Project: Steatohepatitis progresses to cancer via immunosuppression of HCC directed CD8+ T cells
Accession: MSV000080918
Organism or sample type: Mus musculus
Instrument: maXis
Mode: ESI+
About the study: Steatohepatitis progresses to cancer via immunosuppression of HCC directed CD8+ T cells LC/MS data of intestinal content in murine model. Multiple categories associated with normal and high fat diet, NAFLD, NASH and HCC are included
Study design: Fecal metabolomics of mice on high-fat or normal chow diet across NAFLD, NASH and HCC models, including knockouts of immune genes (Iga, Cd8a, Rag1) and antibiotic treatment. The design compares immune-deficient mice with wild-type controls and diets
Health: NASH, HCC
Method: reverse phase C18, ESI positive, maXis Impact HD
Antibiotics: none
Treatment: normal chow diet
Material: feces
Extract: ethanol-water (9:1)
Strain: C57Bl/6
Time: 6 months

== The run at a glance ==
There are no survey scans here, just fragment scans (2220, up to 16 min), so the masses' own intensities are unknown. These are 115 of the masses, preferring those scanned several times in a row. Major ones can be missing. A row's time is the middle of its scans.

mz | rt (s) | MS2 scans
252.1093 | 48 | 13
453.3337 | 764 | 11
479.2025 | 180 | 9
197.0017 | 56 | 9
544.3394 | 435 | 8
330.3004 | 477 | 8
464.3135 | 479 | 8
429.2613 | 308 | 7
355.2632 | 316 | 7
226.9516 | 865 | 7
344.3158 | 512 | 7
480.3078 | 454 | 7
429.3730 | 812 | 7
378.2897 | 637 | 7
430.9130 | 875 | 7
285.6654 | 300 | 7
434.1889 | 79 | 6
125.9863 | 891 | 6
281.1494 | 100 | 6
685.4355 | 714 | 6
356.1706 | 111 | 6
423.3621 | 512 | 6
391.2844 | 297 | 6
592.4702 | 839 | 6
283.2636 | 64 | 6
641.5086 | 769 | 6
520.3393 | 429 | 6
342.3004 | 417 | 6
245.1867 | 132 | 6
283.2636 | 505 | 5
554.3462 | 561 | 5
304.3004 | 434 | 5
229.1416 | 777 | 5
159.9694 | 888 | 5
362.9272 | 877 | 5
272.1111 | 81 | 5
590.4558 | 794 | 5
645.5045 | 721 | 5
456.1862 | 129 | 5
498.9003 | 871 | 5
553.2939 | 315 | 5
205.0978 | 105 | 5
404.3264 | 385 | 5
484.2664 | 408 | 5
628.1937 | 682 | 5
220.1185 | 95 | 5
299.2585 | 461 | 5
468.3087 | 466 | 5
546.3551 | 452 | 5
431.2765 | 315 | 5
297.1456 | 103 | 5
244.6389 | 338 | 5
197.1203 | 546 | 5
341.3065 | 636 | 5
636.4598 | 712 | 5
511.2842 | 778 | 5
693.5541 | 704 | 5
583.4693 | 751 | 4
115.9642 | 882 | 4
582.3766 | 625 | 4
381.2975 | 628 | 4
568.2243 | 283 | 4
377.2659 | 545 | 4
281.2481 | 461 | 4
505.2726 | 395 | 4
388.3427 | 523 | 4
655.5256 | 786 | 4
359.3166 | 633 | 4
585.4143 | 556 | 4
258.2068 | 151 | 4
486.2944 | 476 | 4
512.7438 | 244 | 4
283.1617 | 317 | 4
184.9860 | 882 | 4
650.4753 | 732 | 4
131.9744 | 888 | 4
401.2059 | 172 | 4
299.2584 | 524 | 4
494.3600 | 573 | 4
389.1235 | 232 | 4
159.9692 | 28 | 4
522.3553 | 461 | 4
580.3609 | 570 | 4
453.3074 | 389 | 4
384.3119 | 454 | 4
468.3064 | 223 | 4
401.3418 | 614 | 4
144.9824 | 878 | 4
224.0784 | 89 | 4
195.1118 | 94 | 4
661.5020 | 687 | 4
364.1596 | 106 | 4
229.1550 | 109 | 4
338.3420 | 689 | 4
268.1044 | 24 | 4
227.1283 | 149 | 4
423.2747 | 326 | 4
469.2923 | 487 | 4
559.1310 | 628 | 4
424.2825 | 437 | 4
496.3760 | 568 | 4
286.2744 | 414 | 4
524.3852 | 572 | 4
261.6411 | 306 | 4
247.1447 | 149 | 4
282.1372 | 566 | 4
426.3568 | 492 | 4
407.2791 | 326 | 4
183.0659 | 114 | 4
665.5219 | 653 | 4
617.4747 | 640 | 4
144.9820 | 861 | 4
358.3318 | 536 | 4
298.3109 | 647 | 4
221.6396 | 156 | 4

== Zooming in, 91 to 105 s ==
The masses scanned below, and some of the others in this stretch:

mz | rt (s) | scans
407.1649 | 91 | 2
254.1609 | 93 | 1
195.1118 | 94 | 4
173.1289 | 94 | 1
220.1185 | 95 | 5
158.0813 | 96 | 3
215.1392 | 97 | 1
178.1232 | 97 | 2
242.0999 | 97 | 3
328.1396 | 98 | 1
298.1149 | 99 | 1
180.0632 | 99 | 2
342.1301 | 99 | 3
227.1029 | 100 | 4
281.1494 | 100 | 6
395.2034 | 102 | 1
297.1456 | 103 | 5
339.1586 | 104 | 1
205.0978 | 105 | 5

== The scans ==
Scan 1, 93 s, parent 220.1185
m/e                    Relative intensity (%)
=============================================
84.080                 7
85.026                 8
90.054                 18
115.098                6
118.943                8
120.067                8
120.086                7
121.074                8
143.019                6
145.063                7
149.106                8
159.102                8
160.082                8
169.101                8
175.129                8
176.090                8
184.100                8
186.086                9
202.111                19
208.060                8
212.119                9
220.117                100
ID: Composition C9H18NO5+; not identified further. A better scan would help confirm this.

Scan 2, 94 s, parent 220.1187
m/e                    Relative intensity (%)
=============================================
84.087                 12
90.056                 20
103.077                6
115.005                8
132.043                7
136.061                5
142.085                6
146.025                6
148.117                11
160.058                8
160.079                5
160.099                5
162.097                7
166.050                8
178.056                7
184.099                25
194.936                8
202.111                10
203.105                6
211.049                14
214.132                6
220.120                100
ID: Likely formula C9H17NO5 ([M+H]+, ion C9H18NO5+).

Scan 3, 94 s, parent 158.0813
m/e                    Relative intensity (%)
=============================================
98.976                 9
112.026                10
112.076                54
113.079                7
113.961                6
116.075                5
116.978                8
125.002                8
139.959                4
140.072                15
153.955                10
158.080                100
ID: Tentatively N-acetylproline, CC(=O)N1CCCC1C(=O)O (C7H11NO3, [M+H]+).
Assigned peaks: 112.076 = C6H10NO+ (loss of CH2O2); 140.072 = C7H10NO2+ (loss of H2O); 158.080 = precursor
Ranked candidates for C7H11NO3 [M+H]+: N-acetylproline, CC(=O)N1CCCC1C(=O)O (0.53); none of these (0.47)

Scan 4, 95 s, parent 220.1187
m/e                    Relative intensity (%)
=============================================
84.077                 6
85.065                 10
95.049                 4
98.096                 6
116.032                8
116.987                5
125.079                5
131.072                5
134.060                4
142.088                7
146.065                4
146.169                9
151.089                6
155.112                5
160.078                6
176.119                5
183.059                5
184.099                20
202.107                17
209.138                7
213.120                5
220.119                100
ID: Ion formula probably C9H18NO5+.

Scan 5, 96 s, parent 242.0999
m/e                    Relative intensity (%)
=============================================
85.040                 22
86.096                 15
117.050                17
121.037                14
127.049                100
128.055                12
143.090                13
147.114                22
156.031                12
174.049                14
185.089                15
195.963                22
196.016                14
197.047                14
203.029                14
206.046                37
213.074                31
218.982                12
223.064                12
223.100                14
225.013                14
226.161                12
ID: Comes out with scan 2, and together they fit one molecule, C9H17NO5, as [M+H]+ there and [M+Na]+ here. Going by this scan only: By mass alone: 86.096 C5H12N+, 85.040 C3H5N2O+. No formula scored well. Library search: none.

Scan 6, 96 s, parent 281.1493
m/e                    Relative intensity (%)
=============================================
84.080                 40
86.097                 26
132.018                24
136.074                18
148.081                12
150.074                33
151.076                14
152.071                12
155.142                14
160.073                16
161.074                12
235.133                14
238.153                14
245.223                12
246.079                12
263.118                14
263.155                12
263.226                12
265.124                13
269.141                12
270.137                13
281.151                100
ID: Composition C14H21N2O4+; not identified further. A better scan would help confirm this.

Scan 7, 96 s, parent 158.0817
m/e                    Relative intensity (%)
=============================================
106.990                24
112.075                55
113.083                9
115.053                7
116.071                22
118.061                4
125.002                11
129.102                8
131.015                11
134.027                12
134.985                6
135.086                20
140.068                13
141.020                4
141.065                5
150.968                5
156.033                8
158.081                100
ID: Likely formula C7H11NO3 ([M+H]+, ion C7H12NO3+).

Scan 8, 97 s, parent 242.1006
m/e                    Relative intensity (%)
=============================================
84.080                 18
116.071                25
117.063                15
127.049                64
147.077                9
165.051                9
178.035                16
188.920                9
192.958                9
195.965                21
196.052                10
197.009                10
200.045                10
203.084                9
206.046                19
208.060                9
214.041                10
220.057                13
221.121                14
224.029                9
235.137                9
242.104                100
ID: Elutes with scan 2, and together they fit one molecule, C9H17NO5, as [M+H]+ there and [M+Na]+ here. Without that clue: Ion formula probably C11H16NO5+. A better scan would help confirm this.

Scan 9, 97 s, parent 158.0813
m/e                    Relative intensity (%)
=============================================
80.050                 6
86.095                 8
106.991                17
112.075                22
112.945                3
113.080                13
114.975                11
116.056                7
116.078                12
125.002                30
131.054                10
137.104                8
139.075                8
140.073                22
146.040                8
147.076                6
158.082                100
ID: Ion formula probably C7H12NO3+.

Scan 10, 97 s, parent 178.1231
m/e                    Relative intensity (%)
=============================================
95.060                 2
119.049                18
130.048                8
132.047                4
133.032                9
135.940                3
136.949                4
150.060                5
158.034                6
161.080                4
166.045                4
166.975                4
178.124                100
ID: Ion formula probably C11H16NO+. A better scan would help confirm this.

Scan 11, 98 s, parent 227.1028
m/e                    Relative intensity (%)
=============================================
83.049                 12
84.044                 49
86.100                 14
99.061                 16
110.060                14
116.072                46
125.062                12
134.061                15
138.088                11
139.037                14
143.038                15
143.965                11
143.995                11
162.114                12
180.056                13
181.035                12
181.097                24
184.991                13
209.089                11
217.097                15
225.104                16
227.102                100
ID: Likely formula C10H14N2O4 ([M+H]+, ion C10H15N2O4+).

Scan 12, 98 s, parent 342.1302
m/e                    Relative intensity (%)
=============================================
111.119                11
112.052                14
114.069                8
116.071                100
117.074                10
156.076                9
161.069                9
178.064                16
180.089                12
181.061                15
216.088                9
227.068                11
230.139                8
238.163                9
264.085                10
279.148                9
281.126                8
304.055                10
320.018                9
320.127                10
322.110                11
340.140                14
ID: Mass differences fit C6H6 to 264.085. By mass alone: 116.071 C5H10NO2+. No formula scored well. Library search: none.

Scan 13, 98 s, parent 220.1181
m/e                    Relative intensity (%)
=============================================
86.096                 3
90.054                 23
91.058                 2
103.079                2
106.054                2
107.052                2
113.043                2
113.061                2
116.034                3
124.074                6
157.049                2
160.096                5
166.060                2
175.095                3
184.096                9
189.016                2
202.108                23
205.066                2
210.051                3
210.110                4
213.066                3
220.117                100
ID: Tentatively pantothenic acid, CC(C)(CO)C(O)C(=O)NCCC(=O)O (C9H17NO5, [M+H]+).
Assigned peaks: 86.096 = C5H12N+; 90.054 = C3H8NO2+; 113.061 = C6H9O2+; 116.034 = C4H6NO3+; 157.049 = C7H9O4+; 160.096 = C7H14NO3+ (loss of C2H4O2); 175.095 = C8H15O4+ (loss of CH3NO); 184.096 = C9H14NO3+ (loss of 2 H2O); 202.108 = C9H16NO4+ (loss of H2O); 220.117 = precursor
Ranked candidates for C9H17NO5 [M+H]+: pantothenic acid, CC(C)(CO)C(O)C(=O)NCCC(=O)O (0.58); 3-(4,6-dihydroxyhexanoylamino)propanoic acid, O=C(O)CCNC(=O)CCC(O)CCO (0.03); none of these (0.39)

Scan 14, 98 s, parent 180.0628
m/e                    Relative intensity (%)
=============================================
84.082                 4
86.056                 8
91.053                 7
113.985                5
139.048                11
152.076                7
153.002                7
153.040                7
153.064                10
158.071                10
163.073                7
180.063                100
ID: Elutes with scan 3, and the two masses fit one molecule, C7H11NO3, as [M+H]+ there and [M+Na]+ here. The ion is then C7H11NNaO3+.

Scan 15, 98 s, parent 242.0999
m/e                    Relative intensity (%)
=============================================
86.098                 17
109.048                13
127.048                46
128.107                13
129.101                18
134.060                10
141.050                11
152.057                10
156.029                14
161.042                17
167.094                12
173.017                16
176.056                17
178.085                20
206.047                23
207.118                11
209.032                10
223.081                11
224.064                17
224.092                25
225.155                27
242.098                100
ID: Elutes with scan 13, and the two masses fit one molecule, C9H17NO5, as [M+H]+ there and [M+Na]+ here. From this scan alone: Mass differences fit CH2O2 + H2O to 178.085. By mass alone: 109.048 C3H9O4+, 86.098 C5H12N+. Commonly read as 86.098 (leucine or isoleucine immonium), though other structures fit. No formula scored well. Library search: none.

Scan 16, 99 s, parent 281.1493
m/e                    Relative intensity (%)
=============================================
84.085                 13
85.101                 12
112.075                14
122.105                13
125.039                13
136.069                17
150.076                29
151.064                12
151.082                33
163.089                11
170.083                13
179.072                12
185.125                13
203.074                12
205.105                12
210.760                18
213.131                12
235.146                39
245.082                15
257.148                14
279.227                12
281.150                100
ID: Composition C14H21N2O4+; not identified further. A better scan would help confirm this.

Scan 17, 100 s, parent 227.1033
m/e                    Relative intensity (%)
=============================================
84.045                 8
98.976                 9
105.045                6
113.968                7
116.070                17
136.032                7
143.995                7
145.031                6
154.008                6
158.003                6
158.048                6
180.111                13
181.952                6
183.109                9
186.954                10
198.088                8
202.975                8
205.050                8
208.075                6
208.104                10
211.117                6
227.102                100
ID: Ion formula probably C10H15N2O4+. A better scan would help confirm this.

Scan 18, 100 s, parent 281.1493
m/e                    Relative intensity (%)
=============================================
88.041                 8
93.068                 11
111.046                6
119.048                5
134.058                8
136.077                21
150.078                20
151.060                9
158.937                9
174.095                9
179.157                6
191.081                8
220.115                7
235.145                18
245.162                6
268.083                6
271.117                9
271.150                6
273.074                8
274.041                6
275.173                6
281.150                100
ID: Composition C14H21N2O4+; not identified further. A better scan would help confirm this.

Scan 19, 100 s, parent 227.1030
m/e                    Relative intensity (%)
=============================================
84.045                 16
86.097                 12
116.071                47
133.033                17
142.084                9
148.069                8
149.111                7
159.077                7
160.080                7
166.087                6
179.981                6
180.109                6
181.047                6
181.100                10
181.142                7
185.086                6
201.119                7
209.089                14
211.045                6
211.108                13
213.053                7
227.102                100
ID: Likely formula C10H14N2O4 ([M+H]+, ion C10H15N2O4+).

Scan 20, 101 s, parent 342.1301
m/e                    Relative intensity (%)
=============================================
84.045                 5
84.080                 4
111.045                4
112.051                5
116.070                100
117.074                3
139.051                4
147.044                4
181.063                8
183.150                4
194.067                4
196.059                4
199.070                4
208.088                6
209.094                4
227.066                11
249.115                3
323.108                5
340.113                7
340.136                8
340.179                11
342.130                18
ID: By mass alone: 116.070 C5H10NO2+. Ranked ion formulas (unconfirmed): C14H20N3O7+ 0.17. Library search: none.

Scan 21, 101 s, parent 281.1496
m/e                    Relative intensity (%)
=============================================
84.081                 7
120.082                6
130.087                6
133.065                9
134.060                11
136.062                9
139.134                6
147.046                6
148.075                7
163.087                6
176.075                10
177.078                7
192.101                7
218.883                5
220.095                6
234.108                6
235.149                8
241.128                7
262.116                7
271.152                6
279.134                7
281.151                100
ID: Composition C14H21N2O4+; not identified further. A better scan would help confirm this.

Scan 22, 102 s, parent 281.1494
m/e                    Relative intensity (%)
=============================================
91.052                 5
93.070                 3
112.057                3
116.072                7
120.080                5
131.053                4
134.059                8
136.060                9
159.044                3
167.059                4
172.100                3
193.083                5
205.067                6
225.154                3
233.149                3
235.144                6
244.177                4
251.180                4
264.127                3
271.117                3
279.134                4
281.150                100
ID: Composition C14H21N2O4+; not identified further. A better scan would help confirm this.

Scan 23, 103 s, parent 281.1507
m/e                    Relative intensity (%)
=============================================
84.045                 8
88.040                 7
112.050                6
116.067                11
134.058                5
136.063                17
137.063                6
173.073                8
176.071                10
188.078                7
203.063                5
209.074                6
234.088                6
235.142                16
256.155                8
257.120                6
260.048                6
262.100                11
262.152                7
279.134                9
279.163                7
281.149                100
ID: Composition C14H21N2O4+; not identified further. A better scan would help confirm this.

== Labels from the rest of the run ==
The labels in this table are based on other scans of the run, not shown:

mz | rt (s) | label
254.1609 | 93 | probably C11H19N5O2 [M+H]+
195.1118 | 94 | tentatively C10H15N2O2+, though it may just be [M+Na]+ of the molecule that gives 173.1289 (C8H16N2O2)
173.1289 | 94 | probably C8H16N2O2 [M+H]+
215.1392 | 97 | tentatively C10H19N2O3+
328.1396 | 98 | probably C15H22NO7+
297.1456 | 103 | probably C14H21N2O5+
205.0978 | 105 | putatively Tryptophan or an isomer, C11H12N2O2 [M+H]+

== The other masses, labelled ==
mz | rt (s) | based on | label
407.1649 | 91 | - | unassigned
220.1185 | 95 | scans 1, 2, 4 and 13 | tentatively pantothenic acid, C9H17NO5 [M+H]+
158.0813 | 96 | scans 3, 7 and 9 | tentatively N-acetylproline, C7H11NO3 [M+H]+
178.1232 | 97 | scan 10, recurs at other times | tentatively C11H16NO+ (perhaps background, or a peak's tail)
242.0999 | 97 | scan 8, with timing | tentatively C11H16NO5+, though it may just be [M+Na]+ of the molecule that gives 220.1185 (tentatively pantothenic acid)
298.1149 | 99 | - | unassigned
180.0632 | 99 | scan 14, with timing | probably [M+Na]+ of the molecule that gives 158.0813 (tentatively N-acetylproline)
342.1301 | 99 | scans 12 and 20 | unassigned
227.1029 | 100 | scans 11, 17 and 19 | probably C10H14N2O4 [M+H]+
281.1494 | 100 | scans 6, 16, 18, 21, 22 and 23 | probably C14H21N2O4+
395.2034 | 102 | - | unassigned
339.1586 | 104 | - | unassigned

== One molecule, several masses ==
- At 96 s, 2 masses probably come from one molecule, tentatively N-acetylproline (C7H11NO3): 158.0813 [M+H]+ and 180.0632 [M+Na]+.